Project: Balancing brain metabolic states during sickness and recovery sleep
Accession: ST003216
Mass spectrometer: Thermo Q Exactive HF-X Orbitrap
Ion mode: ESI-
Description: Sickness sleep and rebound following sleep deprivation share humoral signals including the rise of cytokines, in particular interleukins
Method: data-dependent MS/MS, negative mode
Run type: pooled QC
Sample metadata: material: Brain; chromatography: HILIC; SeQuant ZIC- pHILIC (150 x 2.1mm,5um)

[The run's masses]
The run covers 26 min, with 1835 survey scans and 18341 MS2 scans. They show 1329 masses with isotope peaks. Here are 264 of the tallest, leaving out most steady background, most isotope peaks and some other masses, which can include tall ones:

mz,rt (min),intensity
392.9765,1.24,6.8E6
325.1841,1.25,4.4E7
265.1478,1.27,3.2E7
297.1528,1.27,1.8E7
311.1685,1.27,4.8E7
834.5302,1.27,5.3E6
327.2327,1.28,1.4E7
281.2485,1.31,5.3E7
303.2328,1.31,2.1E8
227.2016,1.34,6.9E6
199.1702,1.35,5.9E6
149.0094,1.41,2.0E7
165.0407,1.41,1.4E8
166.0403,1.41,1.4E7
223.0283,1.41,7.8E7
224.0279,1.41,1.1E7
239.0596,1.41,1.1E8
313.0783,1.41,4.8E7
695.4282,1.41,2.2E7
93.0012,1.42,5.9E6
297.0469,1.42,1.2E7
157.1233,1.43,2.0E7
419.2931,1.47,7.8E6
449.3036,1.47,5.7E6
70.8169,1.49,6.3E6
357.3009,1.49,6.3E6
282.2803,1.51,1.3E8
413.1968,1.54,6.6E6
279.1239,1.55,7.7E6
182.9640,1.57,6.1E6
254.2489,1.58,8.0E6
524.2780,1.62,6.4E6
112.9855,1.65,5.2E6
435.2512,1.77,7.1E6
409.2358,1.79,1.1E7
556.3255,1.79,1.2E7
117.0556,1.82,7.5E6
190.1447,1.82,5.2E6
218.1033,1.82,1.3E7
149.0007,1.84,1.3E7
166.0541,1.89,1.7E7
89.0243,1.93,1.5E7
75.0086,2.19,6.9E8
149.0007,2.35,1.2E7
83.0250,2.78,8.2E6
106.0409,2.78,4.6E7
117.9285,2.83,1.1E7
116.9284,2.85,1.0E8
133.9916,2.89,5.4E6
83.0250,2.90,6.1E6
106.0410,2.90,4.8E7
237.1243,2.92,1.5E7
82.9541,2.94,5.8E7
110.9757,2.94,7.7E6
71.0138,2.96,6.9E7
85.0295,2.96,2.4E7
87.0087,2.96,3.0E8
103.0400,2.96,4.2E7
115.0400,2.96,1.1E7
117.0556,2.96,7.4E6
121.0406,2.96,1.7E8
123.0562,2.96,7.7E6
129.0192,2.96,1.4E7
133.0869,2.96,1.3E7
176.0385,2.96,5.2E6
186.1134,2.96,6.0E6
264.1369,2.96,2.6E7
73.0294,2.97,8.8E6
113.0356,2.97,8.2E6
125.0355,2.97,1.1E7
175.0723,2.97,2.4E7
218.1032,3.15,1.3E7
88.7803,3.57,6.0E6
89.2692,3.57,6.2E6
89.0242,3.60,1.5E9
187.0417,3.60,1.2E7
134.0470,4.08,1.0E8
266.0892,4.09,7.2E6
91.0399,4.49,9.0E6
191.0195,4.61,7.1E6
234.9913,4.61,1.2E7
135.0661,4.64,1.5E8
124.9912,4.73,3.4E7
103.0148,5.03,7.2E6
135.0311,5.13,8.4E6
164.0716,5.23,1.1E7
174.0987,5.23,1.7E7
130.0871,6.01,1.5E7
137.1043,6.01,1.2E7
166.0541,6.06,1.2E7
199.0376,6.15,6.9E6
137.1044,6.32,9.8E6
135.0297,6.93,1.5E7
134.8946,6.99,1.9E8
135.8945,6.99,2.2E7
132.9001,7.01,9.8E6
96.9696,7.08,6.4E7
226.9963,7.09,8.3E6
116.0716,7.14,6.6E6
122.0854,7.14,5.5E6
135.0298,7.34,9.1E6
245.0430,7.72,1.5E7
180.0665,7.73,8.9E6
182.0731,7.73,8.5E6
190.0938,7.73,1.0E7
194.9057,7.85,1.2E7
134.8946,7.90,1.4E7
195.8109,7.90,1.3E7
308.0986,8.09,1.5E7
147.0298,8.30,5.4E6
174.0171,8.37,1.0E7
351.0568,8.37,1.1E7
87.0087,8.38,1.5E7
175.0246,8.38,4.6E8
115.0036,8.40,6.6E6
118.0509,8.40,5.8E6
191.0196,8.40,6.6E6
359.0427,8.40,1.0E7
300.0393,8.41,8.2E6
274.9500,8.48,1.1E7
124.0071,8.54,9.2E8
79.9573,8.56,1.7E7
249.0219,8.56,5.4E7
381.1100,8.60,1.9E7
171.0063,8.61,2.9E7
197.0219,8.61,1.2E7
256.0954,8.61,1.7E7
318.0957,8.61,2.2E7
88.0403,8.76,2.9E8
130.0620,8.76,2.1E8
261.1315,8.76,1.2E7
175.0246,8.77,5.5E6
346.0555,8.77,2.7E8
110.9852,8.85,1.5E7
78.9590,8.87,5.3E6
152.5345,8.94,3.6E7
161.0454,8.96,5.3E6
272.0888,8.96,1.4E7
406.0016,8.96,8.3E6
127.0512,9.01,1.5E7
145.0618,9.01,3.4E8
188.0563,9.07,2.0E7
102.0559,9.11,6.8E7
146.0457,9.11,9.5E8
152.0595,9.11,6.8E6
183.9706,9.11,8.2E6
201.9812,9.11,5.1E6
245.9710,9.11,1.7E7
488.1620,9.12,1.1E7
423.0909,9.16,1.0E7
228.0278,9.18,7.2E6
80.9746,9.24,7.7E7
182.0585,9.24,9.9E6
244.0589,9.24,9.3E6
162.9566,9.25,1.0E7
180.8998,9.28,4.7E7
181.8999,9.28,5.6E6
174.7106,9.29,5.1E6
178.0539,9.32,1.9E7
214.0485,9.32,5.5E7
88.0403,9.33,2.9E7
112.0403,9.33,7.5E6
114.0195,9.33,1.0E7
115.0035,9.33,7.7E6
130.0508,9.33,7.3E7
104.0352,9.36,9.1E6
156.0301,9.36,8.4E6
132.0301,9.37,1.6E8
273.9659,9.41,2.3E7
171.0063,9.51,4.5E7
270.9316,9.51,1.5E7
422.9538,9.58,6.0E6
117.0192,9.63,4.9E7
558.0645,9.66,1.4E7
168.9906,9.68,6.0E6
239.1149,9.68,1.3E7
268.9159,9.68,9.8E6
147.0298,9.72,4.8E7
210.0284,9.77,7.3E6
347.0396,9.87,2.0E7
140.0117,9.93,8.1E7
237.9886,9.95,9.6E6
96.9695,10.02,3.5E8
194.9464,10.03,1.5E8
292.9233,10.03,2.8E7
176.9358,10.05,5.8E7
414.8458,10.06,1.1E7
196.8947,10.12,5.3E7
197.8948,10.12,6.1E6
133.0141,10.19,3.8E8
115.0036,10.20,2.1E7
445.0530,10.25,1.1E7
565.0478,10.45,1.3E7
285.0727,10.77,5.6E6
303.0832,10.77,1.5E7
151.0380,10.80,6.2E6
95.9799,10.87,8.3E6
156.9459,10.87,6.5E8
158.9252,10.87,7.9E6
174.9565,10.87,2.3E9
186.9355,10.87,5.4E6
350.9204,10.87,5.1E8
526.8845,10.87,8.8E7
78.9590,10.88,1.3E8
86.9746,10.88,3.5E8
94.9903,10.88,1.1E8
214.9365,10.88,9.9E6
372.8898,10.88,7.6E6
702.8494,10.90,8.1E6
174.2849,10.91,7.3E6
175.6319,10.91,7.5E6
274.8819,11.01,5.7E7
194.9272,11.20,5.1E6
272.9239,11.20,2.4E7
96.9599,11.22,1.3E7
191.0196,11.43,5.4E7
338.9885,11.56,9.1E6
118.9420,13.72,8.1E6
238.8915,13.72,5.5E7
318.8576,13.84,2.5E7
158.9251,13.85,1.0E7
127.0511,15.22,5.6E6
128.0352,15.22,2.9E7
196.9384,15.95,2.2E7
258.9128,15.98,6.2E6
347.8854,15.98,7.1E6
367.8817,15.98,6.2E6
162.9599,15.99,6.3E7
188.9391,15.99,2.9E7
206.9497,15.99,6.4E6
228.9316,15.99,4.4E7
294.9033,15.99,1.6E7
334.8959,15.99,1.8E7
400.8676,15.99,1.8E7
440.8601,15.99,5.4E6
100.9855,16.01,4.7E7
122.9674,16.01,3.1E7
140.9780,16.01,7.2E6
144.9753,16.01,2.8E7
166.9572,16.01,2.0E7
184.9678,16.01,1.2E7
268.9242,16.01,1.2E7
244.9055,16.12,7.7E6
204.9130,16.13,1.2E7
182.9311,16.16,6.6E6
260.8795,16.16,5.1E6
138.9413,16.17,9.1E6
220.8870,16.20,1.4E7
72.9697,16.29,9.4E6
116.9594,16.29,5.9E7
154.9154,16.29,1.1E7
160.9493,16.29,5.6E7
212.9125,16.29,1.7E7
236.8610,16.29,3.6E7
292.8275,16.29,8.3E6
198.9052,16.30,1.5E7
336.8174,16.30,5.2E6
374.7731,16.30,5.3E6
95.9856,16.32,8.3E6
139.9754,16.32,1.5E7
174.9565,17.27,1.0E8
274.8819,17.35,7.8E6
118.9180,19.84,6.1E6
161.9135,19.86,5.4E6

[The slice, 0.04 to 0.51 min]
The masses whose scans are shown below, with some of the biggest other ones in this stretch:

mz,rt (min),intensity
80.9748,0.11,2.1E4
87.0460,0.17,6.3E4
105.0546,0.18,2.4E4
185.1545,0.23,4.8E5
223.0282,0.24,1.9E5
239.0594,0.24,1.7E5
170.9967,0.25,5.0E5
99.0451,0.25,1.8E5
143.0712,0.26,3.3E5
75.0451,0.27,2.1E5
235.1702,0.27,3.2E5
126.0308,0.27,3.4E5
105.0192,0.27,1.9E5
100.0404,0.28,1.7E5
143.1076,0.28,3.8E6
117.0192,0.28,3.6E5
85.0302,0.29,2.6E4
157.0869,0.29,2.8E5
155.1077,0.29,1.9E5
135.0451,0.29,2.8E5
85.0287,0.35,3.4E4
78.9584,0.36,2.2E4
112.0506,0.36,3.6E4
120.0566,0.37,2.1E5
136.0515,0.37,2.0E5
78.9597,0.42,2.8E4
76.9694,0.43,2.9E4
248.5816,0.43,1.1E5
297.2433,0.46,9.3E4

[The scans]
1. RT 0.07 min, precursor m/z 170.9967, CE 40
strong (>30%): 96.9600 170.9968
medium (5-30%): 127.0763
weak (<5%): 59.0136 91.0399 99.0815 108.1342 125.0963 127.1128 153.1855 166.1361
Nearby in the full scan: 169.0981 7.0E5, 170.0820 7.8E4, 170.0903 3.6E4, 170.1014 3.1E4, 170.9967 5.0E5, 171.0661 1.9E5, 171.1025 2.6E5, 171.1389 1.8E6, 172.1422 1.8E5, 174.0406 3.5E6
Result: Fragment formulas: 96.9600 HO4S-, 91.0399 C3H7O3-, 59.0136 C2H3O2-. Composition C3H7O6S-; not identified further.

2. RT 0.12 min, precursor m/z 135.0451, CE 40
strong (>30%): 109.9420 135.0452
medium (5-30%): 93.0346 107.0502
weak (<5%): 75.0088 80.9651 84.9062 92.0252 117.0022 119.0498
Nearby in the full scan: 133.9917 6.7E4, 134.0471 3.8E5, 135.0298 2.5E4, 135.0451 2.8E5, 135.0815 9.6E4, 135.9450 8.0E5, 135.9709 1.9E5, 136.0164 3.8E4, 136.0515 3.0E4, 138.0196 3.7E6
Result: Precursor loses CO to 107.0502, C2H2O to 93.0346. Assigned ions: 107.0502 C7H7O-, 93.0346 C6H5O-. Ion C8H7O2-, likely [M-H]- of C8H8O2; structure open.

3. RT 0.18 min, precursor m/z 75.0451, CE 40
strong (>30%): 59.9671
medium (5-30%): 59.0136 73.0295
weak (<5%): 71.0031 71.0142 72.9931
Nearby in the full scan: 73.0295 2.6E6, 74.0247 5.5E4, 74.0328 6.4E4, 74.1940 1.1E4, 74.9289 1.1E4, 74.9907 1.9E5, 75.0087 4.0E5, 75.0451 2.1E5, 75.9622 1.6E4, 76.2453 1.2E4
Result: Ion C3H7O2-, likely [M-H]- of C3H8O2; structure open. The spectrum may be mixed.

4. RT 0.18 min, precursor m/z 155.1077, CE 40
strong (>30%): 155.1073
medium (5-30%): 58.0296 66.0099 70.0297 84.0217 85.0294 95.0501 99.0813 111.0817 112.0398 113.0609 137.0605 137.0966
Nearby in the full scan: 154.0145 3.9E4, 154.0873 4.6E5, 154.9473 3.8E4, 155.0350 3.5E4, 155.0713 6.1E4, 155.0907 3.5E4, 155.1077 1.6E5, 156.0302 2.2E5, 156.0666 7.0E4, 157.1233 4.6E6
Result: Assigned ions: 137.0966 C9H13O-, 111.0817 C7H11O-, 85.0294 C4H5O2-. Ion C9H15O2-, likely [M-H]- of C9H16O2; structure open.

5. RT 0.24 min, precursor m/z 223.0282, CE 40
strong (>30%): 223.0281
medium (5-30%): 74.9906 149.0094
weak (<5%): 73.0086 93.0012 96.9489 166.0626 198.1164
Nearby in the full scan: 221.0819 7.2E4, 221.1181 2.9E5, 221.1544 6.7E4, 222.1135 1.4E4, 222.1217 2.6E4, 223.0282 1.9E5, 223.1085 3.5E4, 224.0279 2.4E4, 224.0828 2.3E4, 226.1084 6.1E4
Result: Formula candidates: C7H11O6S-, score 0.69. The first would be C7H12O6S as [M-H]-. Under C7H11O6S-: peaks explained: 149.0094 C4H5O6-, 93.0012 C2H5O2S-, 74.9906 C2H3OS-.

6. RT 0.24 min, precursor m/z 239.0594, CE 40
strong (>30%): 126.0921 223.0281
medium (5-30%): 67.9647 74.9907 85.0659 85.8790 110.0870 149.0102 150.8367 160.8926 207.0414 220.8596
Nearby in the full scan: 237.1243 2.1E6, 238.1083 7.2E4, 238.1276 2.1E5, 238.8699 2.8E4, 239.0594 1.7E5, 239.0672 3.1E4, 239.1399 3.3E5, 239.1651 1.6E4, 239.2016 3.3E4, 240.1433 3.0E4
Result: Fragments with one fitting formula: 85.0659 C5H9O-. Formula candidates: C11H12ClN2O2-, score 0.64. The first would be C11H13ClN2O2 as [M-H]-. The spectrum may be mixed.

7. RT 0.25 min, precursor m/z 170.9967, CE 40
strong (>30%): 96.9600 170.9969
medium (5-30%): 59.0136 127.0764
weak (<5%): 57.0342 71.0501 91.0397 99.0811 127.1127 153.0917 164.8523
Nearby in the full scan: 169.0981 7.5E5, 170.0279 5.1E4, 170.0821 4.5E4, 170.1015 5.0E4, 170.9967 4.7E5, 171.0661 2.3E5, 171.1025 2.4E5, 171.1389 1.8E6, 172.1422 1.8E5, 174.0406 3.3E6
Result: Fragment formulas: 96.9600 HO4S-, 59.0136 C2H3O2-. Composition C3H7O6S-; not identified further. Likely class: Organic sulfuric acids and derivatives.

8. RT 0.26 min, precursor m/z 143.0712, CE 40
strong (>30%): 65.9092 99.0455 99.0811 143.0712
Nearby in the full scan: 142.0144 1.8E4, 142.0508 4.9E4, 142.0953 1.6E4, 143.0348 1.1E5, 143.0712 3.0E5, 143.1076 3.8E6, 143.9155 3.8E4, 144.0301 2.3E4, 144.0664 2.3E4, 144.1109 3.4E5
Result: Assigned product ions: 99.0811 C6H11O-, 99.0455 C5H7O2-. Composition C7H11O3-; not identified further.

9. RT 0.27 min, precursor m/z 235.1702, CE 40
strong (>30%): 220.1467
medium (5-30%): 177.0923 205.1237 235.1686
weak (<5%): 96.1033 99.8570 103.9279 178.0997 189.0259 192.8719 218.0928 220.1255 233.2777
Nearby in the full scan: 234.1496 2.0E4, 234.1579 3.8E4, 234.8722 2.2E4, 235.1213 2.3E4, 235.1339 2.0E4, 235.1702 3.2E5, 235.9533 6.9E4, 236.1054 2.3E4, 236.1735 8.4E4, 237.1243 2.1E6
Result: Ion C15H23O2-, likely [M-H]- of C15H24O2; structure open.
Structure candidates for C15H24O2 [M-H]-, most likely first: 2,6-di-tert-butyl-4-methoxyphenol, COc1cc(C(C)(C)C)c(O)c(C(C)(C)C)c1 (30%); 2,5-Di-tert-butyl-4-methoxyphenol, COc1cc(C(C)(C)C)c(O)cc1C(C)(C)C (16%); none of these (54%)

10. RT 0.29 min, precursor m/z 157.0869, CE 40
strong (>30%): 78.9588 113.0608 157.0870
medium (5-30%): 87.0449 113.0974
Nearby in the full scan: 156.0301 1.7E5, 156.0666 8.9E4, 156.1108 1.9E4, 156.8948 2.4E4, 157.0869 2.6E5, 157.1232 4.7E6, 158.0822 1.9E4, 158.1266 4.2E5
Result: Fragments: 113.0974 C7H13O-, 113.0608 C6H9O2-, 87.0449 C4H7O2-. Composition C8H13O3-; not identified further.

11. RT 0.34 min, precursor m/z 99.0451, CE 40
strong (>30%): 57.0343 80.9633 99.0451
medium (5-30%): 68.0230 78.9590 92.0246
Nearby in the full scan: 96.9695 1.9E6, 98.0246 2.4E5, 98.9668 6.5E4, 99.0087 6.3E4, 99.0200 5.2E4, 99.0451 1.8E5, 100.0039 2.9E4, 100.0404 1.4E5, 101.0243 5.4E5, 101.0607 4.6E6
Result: Ion C5H7O2-, likely [M-H]- of C5H8O2; structure open.

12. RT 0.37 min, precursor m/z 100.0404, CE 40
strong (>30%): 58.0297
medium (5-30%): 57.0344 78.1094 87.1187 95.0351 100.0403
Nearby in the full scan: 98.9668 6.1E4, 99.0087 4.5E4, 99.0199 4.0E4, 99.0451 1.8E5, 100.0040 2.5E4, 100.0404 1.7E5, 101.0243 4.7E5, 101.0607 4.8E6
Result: Ion C4H6NO2-, likely [M-H]- of C4H7NO2; structure open.
Structure candidates for C4H7NO2 [M-H]-, most likely first: C=C(O)CC(N)=O (in silico) (10%); Acetoacetamide, CC(=O)CC(N)=O (8%); none of these (82%)

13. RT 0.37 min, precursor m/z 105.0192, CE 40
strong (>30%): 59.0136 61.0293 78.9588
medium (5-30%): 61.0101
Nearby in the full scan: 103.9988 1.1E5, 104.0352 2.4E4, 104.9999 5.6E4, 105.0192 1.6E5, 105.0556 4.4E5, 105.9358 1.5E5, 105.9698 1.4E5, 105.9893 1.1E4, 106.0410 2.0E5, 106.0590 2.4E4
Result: Assigned ions: 61.0293 C2H5O2-, 59.0136 C2H3O2-. Composition C3H5O4-; not identified further.

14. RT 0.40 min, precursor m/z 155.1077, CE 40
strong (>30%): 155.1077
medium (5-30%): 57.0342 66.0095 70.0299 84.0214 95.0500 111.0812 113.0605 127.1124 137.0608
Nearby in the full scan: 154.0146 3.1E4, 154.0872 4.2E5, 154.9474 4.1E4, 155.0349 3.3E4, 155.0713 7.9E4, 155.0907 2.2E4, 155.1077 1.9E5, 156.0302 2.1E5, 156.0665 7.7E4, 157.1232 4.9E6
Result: Precursor loses CO to 127.1124, C3H6 to 113.0605. Fragments: 111.0812 C7H11O-, 95.0500 C6H7O-, 57.0342 C3H5O-. Tentatively the lipid FA 9:1 (C9H16O2, [M-H]-). The spectrum may be mixed.

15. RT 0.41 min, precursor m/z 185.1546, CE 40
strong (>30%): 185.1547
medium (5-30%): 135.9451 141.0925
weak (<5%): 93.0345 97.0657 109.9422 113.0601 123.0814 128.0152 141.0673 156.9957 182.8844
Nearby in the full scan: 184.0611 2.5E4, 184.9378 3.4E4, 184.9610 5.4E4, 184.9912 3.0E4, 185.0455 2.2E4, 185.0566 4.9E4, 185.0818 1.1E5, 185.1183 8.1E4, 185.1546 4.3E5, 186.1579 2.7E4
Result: Assigned ions: 141.0925 C8H13O2-, 97.0657 C6H9O-. Ion C11H21O2-, likely [M-H]- of C11H22O2; structure open.

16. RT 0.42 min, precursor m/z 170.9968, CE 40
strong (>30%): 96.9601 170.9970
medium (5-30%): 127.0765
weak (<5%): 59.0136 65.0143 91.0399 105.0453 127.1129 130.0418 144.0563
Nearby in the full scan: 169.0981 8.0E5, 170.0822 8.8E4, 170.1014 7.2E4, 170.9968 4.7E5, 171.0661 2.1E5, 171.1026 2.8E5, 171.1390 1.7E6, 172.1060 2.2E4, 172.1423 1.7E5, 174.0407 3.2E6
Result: Assigned product ions: 96.9601 HO4S-, 91.0399 C3H7O3-, 59.0136 C2H3O2-. Composition C3H7O6S-; not identified further.

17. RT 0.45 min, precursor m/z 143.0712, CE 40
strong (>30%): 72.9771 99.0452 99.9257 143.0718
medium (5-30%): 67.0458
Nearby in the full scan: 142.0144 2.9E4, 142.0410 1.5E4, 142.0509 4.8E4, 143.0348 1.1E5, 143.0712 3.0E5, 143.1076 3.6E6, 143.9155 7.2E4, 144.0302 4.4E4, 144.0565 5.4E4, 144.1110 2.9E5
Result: Composition C7H11O3-; not identified further. The spectrum may be mixed.

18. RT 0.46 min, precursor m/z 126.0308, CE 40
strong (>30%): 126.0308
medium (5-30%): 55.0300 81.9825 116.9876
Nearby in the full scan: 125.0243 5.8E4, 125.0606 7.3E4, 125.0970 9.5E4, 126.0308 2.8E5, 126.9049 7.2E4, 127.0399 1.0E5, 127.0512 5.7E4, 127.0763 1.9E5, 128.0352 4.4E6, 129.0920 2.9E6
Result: Ion C4H4N3O2-, likely [M-H]- of C4H5N3O2; structure open.

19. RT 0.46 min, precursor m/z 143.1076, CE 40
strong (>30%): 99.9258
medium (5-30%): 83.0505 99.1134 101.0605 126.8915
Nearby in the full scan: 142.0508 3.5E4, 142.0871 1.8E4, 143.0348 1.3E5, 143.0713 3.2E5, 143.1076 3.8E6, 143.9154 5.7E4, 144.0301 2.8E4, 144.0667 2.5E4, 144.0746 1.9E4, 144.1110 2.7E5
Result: Precursor loses C3H6 to 101.0605. Fragment formulas: 101.0605 C5H9O2-, 83.0505 C5H7O-. Ion C8H15O2-, likely [M-H]- of C8H16O2; structure open. Much of the strong signal is not assigned to this ion.

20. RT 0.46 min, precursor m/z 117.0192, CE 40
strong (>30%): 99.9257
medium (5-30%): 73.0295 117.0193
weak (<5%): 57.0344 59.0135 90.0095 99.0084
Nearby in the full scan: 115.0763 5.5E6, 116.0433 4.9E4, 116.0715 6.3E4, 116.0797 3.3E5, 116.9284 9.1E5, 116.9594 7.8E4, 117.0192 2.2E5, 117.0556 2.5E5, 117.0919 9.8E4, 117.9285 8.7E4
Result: Fragments: 73.0295 C3H5O2-, 59.0135 C2H3O2-. Composition C4H5O4-; not identified further. The spectrum may be mixed.

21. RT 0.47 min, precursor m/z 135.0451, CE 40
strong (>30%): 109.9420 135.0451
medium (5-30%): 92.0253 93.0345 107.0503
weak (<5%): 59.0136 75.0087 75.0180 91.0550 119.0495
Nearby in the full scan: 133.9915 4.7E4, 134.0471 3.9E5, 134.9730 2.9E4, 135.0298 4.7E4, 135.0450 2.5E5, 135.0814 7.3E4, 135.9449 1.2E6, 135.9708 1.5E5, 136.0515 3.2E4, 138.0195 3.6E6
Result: Precursor loses CO to 107.0503. Assigned ions: 107.0503 C7H7O-, 93.0345 C6H5O-. Ion C8H7O2-, likely [M-H]- of C8H8O2; structure open. Much of the strong signal is not assigned to this ion.

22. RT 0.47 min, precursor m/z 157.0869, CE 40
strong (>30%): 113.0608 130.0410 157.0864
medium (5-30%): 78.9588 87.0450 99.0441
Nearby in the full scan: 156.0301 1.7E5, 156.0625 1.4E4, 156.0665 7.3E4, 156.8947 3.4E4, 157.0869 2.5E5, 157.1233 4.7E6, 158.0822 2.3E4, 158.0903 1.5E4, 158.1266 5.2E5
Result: Composition C8H13O3-; not identified further.

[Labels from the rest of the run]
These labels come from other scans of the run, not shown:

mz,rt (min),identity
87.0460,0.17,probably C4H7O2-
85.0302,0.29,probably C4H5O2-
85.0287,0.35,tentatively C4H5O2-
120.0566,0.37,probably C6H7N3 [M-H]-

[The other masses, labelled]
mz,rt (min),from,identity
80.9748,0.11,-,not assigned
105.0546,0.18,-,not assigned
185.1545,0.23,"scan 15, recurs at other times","probably C11H22O2 [M-H]- (perhaps background, or a peak's tail)"
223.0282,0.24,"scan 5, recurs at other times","not assigned (perhaps background, or a peak's tail)"
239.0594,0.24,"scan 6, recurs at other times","not assigned (perhaps background, or a peak's tail)"
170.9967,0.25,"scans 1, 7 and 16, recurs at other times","C3H7O6S- (perhaps background, or a peak's tail)"
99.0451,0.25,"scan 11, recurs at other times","probably C5H8O2 [M-H]- (perhaps background, or a peak's tail)"
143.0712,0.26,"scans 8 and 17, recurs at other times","C7H11O3- (perhaps background, or a peak's tail)"
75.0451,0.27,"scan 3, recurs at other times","probably C3H8O2 [M-H]- (the spectrum may be mixed) (perhaps background, or a peak's tail)"
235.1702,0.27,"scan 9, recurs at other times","probably C15H24O2 [M-H]- (perhaps background, or a peak's tail)"
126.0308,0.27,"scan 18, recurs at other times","probably C4H5N3O2 [M-H]- (perhaps background, or a peak's tail)"
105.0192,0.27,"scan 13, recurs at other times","C3H5O4- (perhaps background, or a peak's tail)"
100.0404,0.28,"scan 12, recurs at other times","probably C4H7NO2 [M-H]- (perhaps background, or a peak's tail)"
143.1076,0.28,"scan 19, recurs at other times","probably C8H16O2 [M-H]- (the spectrum may be mixed) (perhaps background, or a peak's tail)"
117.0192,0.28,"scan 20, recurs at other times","probably C4H5O4- (the spectrum may be mixed) (perhaps background, or a peak's tail)"
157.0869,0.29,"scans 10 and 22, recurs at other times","C8H13O3- (perhaps background, or a peak's tail)"
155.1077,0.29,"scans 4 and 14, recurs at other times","tentatively FA 9:1, C9H16O2 [M-H]- (the spectrum may be mixed) (perhaps background, or a peak's tail)"
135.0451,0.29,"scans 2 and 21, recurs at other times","probably C8H8O2 [M-H]- (perhaps background, or a peak's tail)"
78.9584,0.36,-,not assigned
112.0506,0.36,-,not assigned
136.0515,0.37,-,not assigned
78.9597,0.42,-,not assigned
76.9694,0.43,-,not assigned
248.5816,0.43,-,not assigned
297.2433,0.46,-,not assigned